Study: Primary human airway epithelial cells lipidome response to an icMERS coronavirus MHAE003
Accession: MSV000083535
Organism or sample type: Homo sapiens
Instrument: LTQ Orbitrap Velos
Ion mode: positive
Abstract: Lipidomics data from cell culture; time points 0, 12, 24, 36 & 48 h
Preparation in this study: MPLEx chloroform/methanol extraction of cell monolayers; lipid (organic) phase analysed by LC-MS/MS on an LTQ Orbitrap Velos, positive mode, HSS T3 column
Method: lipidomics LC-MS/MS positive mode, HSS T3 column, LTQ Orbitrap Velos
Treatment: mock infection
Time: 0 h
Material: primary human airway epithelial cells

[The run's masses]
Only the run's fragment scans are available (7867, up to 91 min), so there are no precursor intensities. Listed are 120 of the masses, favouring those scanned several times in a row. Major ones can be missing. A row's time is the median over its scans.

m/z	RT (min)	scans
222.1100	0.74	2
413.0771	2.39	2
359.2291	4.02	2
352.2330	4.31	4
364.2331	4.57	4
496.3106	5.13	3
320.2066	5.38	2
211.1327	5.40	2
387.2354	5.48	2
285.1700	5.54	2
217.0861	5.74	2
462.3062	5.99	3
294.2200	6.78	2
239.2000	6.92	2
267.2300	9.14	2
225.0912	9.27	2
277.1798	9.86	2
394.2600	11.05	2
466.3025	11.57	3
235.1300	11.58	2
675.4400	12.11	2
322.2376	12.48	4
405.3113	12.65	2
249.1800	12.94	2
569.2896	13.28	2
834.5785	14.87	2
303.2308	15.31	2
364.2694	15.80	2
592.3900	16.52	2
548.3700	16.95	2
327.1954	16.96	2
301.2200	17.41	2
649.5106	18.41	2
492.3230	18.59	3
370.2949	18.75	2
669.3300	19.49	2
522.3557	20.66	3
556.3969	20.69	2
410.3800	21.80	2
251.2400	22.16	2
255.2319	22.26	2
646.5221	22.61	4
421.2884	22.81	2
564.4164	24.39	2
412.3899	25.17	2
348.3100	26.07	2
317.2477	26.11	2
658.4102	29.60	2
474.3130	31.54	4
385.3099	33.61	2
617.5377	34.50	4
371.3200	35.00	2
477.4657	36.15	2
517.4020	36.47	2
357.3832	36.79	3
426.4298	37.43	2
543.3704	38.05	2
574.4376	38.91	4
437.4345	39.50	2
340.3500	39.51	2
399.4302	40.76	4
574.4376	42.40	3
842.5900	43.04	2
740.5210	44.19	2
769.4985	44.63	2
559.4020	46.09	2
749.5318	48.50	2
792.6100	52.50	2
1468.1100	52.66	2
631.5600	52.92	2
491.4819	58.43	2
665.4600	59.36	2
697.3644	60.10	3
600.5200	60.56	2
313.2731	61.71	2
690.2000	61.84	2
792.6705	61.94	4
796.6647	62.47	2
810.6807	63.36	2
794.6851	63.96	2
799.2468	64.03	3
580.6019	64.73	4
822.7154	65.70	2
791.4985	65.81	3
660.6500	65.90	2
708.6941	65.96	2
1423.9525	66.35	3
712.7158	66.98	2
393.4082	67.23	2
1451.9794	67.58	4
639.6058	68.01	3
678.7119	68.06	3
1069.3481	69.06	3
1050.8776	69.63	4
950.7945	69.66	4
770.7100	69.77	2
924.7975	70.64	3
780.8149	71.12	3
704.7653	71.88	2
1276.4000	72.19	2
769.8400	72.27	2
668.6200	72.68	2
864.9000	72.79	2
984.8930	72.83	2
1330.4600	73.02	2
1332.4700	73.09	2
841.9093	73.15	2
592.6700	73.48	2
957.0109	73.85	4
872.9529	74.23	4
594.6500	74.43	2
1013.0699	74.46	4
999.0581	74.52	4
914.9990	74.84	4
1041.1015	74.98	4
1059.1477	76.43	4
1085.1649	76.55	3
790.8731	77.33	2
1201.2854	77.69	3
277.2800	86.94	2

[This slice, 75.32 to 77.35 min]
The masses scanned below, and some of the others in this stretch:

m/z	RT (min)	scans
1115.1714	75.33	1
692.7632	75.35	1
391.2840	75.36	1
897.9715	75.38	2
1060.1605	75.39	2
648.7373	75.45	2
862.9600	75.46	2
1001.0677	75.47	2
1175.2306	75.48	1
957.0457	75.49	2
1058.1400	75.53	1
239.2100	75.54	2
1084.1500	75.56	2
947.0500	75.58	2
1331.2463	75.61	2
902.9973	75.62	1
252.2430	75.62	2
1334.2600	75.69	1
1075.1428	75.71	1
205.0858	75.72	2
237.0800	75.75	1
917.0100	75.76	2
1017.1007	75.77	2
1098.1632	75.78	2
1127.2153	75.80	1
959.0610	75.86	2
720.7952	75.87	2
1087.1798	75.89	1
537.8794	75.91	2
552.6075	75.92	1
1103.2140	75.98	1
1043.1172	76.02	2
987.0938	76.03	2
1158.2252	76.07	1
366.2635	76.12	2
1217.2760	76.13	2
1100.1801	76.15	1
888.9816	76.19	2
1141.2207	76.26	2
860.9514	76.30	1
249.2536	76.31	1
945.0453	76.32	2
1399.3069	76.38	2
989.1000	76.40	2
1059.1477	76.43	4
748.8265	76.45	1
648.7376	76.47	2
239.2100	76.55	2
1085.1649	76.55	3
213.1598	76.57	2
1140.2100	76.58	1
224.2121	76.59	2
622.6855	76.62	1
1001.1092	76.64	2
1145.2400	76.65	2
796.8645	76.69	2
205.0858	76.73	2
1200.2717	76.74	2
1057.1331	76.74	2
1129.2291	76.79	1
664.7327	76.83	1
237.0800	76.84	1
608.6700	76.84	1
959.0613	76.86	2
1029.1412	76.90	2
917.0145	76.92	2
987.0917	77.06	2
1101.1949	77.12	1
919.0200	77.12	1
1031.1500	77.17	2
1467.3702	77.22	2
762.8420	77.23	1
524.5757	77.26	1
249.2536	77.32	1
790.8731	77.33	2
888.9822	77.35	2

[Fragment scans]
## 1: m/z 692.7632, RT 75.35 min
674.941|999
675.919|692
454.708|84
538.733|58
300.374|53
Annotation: Reads as inorganic or metal-containing ion. This scan alone may not settle the call.

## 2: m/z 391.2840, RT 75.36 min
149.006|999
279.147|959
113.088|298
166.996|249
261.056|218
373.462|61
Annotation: Best ion formula, uncertain: C24H39O4+. This scan alone may not settle the call. Much of the strong signal is not assigned to this ion.

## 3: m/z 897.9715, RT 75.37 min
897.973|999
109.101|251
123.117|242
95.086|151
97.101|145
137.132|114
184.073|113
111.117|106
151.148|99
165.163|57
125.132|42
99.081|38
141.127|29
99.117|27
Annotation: Small ions: 165.163 C12H21+, 151.148 C11H19+, 137.132 C10H17+, 125.132 C9H17+, 123.117 C9H15+, 111.117 C8H15+, 109.101 C8H13+, 99.117 C7H15+, 97.101 C7H13+, 95.086 C7H11+.

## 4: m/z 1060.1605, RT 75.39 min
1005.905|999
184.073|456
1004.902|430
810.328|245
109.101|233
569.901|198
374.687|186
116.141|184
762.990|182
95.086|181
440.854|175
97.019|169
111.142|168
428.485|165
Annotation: Small ions: 109.101 C8H13+, 95.086 C7H11+.

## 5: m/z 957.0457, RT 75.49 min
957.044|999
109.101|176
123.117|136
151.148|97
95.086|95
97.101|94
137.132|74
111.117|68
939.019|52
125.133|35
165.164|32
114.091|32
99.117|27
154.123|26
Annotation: Small ions: 165.164 C12H21+, 151.148 C11H19+, 137.132 C10H17+, 125.133 C9H17+, 123.117 C9H15+, 111.117 C8H15+, 109.101 C8H13+, 99.117 C7H15+, 97.101 C7H13+, 95.086 C7H11+.

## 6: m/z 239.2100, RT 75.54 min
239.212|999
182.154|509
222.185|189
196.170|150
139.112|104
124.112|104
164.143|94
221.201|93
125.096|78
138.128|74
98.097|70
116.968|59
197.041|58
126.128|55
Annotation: C14H27N2O+; most likely C14H26N2O as [M+H]+. No structure assigned.
Fragment ions:
  98.097 C6H12N+
  124.112 C8H14N+
  125.096 C8H13O+
  126.128 C8H16N+
  138.128 C9H16N+
  139.112 C9H15O+
  164.143 C11H18N+ (C3H9NO lost)
  182.154 C11H20NO+ (C3H7N lost)
  196.170 C12H22NO+ (C2H5N lost)
  221.201 C14H25N2+ (H2O lost)
  222.185 C14H24NO+ (NH3 lost)
  239.212 C14H27N2O+ (precursor)

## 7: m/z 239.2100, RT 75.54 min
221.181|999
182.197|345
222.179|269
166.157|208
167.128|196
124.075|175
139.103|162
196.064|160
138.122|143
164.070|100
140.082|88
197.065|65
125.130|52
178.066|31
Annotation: Composition C14H27N2O+; not identified further. This scan alone may not settle the call. Much of the strong signal is not assigned to this ion.

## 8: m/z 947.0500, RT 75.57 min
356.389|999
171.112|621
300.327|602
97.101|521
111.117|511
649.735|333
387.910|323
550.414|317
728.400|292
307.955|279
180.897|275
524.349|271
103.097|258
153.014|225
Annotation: Small ions: 111.117 C8H15+, 103.097 C3H11N4+, 97.101 C7H13+.

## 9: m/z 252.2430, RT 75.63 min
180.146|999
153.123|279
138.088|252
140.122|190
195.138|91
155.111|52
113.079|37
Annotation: Composition C15H30N3+; not identified further. This scan alone may not settle the call. Much of the strong signal is not assigned to this ion.

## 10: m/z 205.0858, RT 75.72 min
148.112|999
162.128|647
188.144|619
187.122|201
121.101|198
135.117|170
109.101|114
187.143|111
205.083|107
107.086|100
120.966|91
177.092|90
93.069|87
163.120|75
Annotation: Best ion formula, uncertain: C12H13O3+. The call may need more than this one scan.

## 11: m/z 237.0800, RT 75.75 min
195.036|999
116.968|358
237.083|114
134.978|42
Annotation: Reads as inorganic or metal-containing ion.

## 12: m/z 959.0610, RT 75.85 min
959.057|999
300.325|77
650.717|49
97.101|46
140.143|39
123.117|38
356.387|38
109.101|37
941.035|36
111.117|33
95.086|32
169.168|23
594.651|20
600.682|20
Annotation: Small ions: 140.143 C9H18N+, 123.117 C9H15+, 111.117 C8H15+, 109.101 C8H13+, 97.101 C7H13+, 95.086 C7H11+.

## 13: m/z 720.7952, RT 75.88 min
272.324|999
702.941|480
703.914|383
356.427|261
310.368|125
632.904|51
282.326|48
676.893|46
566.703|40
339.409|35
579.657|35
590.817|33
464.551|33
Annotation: Best ion formula, uncertain: C49H102NO+. This scan alone may not settle the call.

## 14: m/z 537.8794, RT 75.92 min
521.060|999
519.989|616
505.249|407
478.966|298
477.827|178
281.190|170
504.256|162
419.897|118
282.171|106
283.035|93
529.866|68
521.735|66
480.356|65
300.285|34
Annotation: Reads as inorganic or metal-containing ion. This scan alone may not settle the call.

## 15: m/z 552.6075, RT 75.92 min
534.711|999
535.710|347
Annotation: Best ion formula, uncertain: C37H78NO+. This scan alone may not settle the call.

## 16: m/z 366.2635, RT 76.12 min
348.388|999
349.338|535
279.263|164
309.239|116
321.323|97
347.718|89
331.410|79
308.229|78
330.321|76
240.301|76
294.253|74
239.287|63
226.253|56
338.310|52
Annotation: Best ion formula, uncertain: C21H36NO4+. Much of the strong signal is not assigned to this ion.

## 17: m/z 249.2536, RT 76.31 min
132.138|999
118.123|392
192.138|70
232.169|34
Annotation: Small ions: 132.138 C7H18NO+, 118.123 C6H16NO+.

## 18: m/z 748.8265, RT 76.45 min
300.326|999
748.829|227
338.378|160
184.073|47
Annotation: Candidate ion formulas, none certain: C51H106NO+ 0.89. Under C51H106NO+: assigned ions: 338.378 C23H48N+, 300.326 C19H42NO+.

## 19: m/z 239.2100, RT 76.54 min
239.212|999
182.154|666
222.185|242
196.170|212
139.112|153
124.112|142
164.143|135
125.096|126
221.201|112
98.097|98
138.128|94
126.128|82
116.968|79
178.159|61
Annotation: C14H27N2O+; most likely C14H26N2O as [M+H]+. No structure assigned.
Fragment ions:
  98.097 C6H12N+
  124.112 C8H14N+
  125.096 C8H13O+
  126.128 C8H16N+
  138.128 C9H16N+
  139.112 C9H15O+
  164.143 C11H18N+ (C3H9NO lost)
  178.159 C12H20N+ (C2H7NO lost)
  182.154 C11H20NO+ (C3H7N lost)
  196.170 C12H22NO+ (C2H5N lost)
  221.201 C14H25N2+ (H2O lost)
  222.185 C14H24NO+ (NH3 lost)
  239.212 C14H27N2O+ (precursor)

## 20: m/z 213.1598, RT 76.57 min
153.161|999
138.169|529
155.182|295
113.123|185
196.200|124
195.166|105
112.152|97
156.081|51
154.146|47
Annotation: Composition C11H21N2O2+; not identified further. This scan alone may not settle the call. Much of the strong signal is not assigned to this ion.

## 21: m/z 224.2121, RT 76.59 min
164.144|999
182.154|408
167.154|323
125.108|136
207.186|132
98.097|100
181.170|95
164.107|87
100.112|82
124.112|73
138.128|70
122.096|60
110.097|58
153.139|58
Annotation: C13H26N3+; most likely C13H25N3 as [M+H]+. No structure assigned.
Fragment ions:
  98.097 C6H12N+
  100.112 C6H14N+
  110.097 C7H12N+
  122.096 C8H12N+
  124.112 C8H14N+
  125.108 C7H13N2+ (C6H13N lost)
  138.128 C9H16N+ (C4H10N2 lost)
  153.139 C9H17N2+ (C4H9N lost)
  164.144 C11H18N+ (C2H8N2 lost)
  167.154 C10H19N2+ (C3H7N lost)
  181.170 C11H21N2+ (C2H5N lost)
  207.186 C13H23N2+ (NH3 lost)
Possible structures for C13H25N3 [M+H]+ (probability):
  CC(C)C1N2CC3(C)CN1CC(C)(C2)C3N, p=0.11
  other, p=0.89

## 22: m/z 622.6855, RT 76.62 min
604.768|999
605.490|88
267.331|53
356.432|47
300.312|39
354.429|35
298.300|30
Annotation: Best ion formula, uncertain: C42H88NO+.

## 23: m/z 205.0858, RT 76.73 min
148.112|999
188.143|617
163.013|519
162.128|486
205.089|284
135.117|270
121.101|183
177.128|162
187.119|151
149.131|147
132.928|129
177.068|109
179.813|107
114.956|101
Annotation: Unknown.

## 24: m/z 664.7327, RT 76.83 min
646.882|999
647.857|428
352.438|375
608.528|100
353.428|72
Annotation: Reads as inorganic or metal-containing ion.

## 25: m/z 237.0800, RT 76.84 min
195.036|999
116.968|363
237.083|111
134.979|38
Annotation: Reads as inorganic or metal-containing ion.

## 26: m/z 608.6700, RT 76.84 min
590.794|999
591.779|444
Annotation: Best ion formula, uncertain: C41H86NO+.

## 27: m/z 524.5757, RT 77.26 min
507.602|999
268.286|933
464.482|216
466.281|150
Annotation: Best ion formula, uncertain: C35H74NO+.

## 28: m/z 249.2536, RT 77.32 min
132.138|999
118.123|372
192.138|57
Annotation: Small ions: 132.138 C7H18NO+, 118.123 C6H16NO+.

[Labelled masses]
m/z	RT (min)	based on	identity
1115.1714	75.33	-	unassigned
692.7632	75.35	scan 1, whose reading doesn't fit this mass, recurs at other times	unassigned (perhaps background, or a peak's tail)
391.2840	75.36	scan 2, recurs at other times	tentatively C24H39O4+ (the spectrum may be mixed) (perhaps background, or a peak's tail)
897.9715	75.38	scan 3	unassigned
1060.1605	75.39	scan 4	unassigned
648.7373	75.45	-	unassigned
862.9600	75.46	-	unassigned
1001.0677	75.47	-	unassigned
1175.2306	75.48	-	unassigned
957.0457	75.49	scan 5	unassigned
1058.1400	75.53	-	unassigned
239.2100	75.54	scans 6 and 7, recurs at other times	probably C14H26N2O [M+H]+ (perhaps background, or a peak's tail)
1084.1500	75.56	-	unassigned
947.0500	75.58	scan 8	unassigned
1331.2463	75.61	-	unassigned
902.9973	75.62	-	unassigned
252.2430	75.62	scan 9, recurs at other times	probably C15H30N3+ (the spectrum may be mixed) (perhaps background, or a peak's tail)
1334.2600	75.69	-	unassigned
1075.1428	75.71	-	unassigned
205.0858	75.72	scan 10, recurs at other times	tentatively C12H13O3+ (perhaps background, or a peak's tail)
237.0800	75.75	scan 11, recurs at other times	probably an inorganic or metal-containing ion (perhaps background, or a peak's tail)
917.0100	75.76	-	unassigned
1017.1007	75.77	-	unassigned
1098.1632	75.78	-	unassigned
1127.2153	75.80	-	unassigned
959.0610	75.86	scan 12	unassigned
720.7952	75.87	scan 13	tentatively C49H102NO+
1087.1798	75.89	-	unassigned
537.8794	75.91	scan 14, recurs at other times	probably an inorganic or metal-containing ion (perhaps background, or a peak's tail)
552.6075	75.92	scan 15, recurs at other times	tentatively C37H78NO+ (perhaps background, or a peak's tail)
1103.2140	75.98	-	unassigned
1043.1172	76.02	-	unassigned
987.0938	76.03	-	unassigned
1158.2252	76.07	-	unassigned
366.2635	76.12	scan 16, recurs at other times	tentatively C21H36NO4+ (the spectrum may be mixed) (perhaps background, or a peak's tail)
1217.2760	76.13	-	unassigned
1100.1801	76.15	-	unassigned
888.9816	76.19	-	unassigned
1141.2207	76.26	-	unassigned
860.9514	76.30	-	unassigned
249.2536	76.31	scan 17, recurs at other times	unassigned (perhaps background, or a peak's tail)
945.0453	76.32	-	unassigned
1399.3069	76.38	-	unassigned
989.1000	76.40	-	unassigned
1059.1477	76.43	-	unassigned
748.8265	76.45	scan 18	unassigned
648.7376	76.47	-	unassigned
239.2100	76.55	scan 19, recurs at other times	probably C14H26N2O [M+H]+ (perhaps background, or a peak's tail)
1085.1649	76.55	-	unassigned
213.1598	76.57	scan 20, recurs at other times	probably C11H21N2O2+ (the spectrum may be mixed) (perhaps background, or a peak's tail)
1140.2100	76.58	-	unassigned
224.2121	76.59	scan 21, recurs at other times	probably C13H25N3 [M+H]+ (perhaps background, or a peak's tail)
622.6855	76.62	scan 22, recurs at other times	tentatively C42H88NO+ (perhaps background, or a peak's tail)
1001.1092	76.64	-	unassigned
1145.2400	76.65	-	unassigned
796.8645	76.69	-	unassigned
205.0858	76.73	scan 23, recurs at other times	unassigned (perhaps background, or a peak's tail)
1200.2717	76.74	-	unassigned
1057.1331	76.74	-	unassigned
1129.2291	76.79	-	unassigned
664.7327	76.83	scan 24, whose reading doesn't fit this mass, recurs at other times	unassigned (perhaps background, or a peak's tail)
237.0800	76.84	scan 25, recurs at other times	probably an inorganic or metal-containing ion (perhaps background, or a peak's tail)
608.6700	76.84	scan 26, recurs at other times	tentatively C41H86NO+ (perhaps background, or a peak's tail)
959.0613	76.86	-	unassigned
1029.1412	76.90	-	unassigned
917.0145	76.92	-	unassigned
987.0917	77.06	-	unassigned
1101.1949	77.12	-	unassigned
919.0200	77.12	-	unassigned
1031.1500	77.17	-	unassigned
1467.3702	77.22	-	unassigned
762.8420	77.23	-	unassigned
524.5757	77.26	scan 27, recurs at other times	tentatively C35H74NO+ (perhaps background, or a peak's tail)
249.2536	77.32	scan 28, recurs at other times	unassigned (perhaps background, or a peak's tail)
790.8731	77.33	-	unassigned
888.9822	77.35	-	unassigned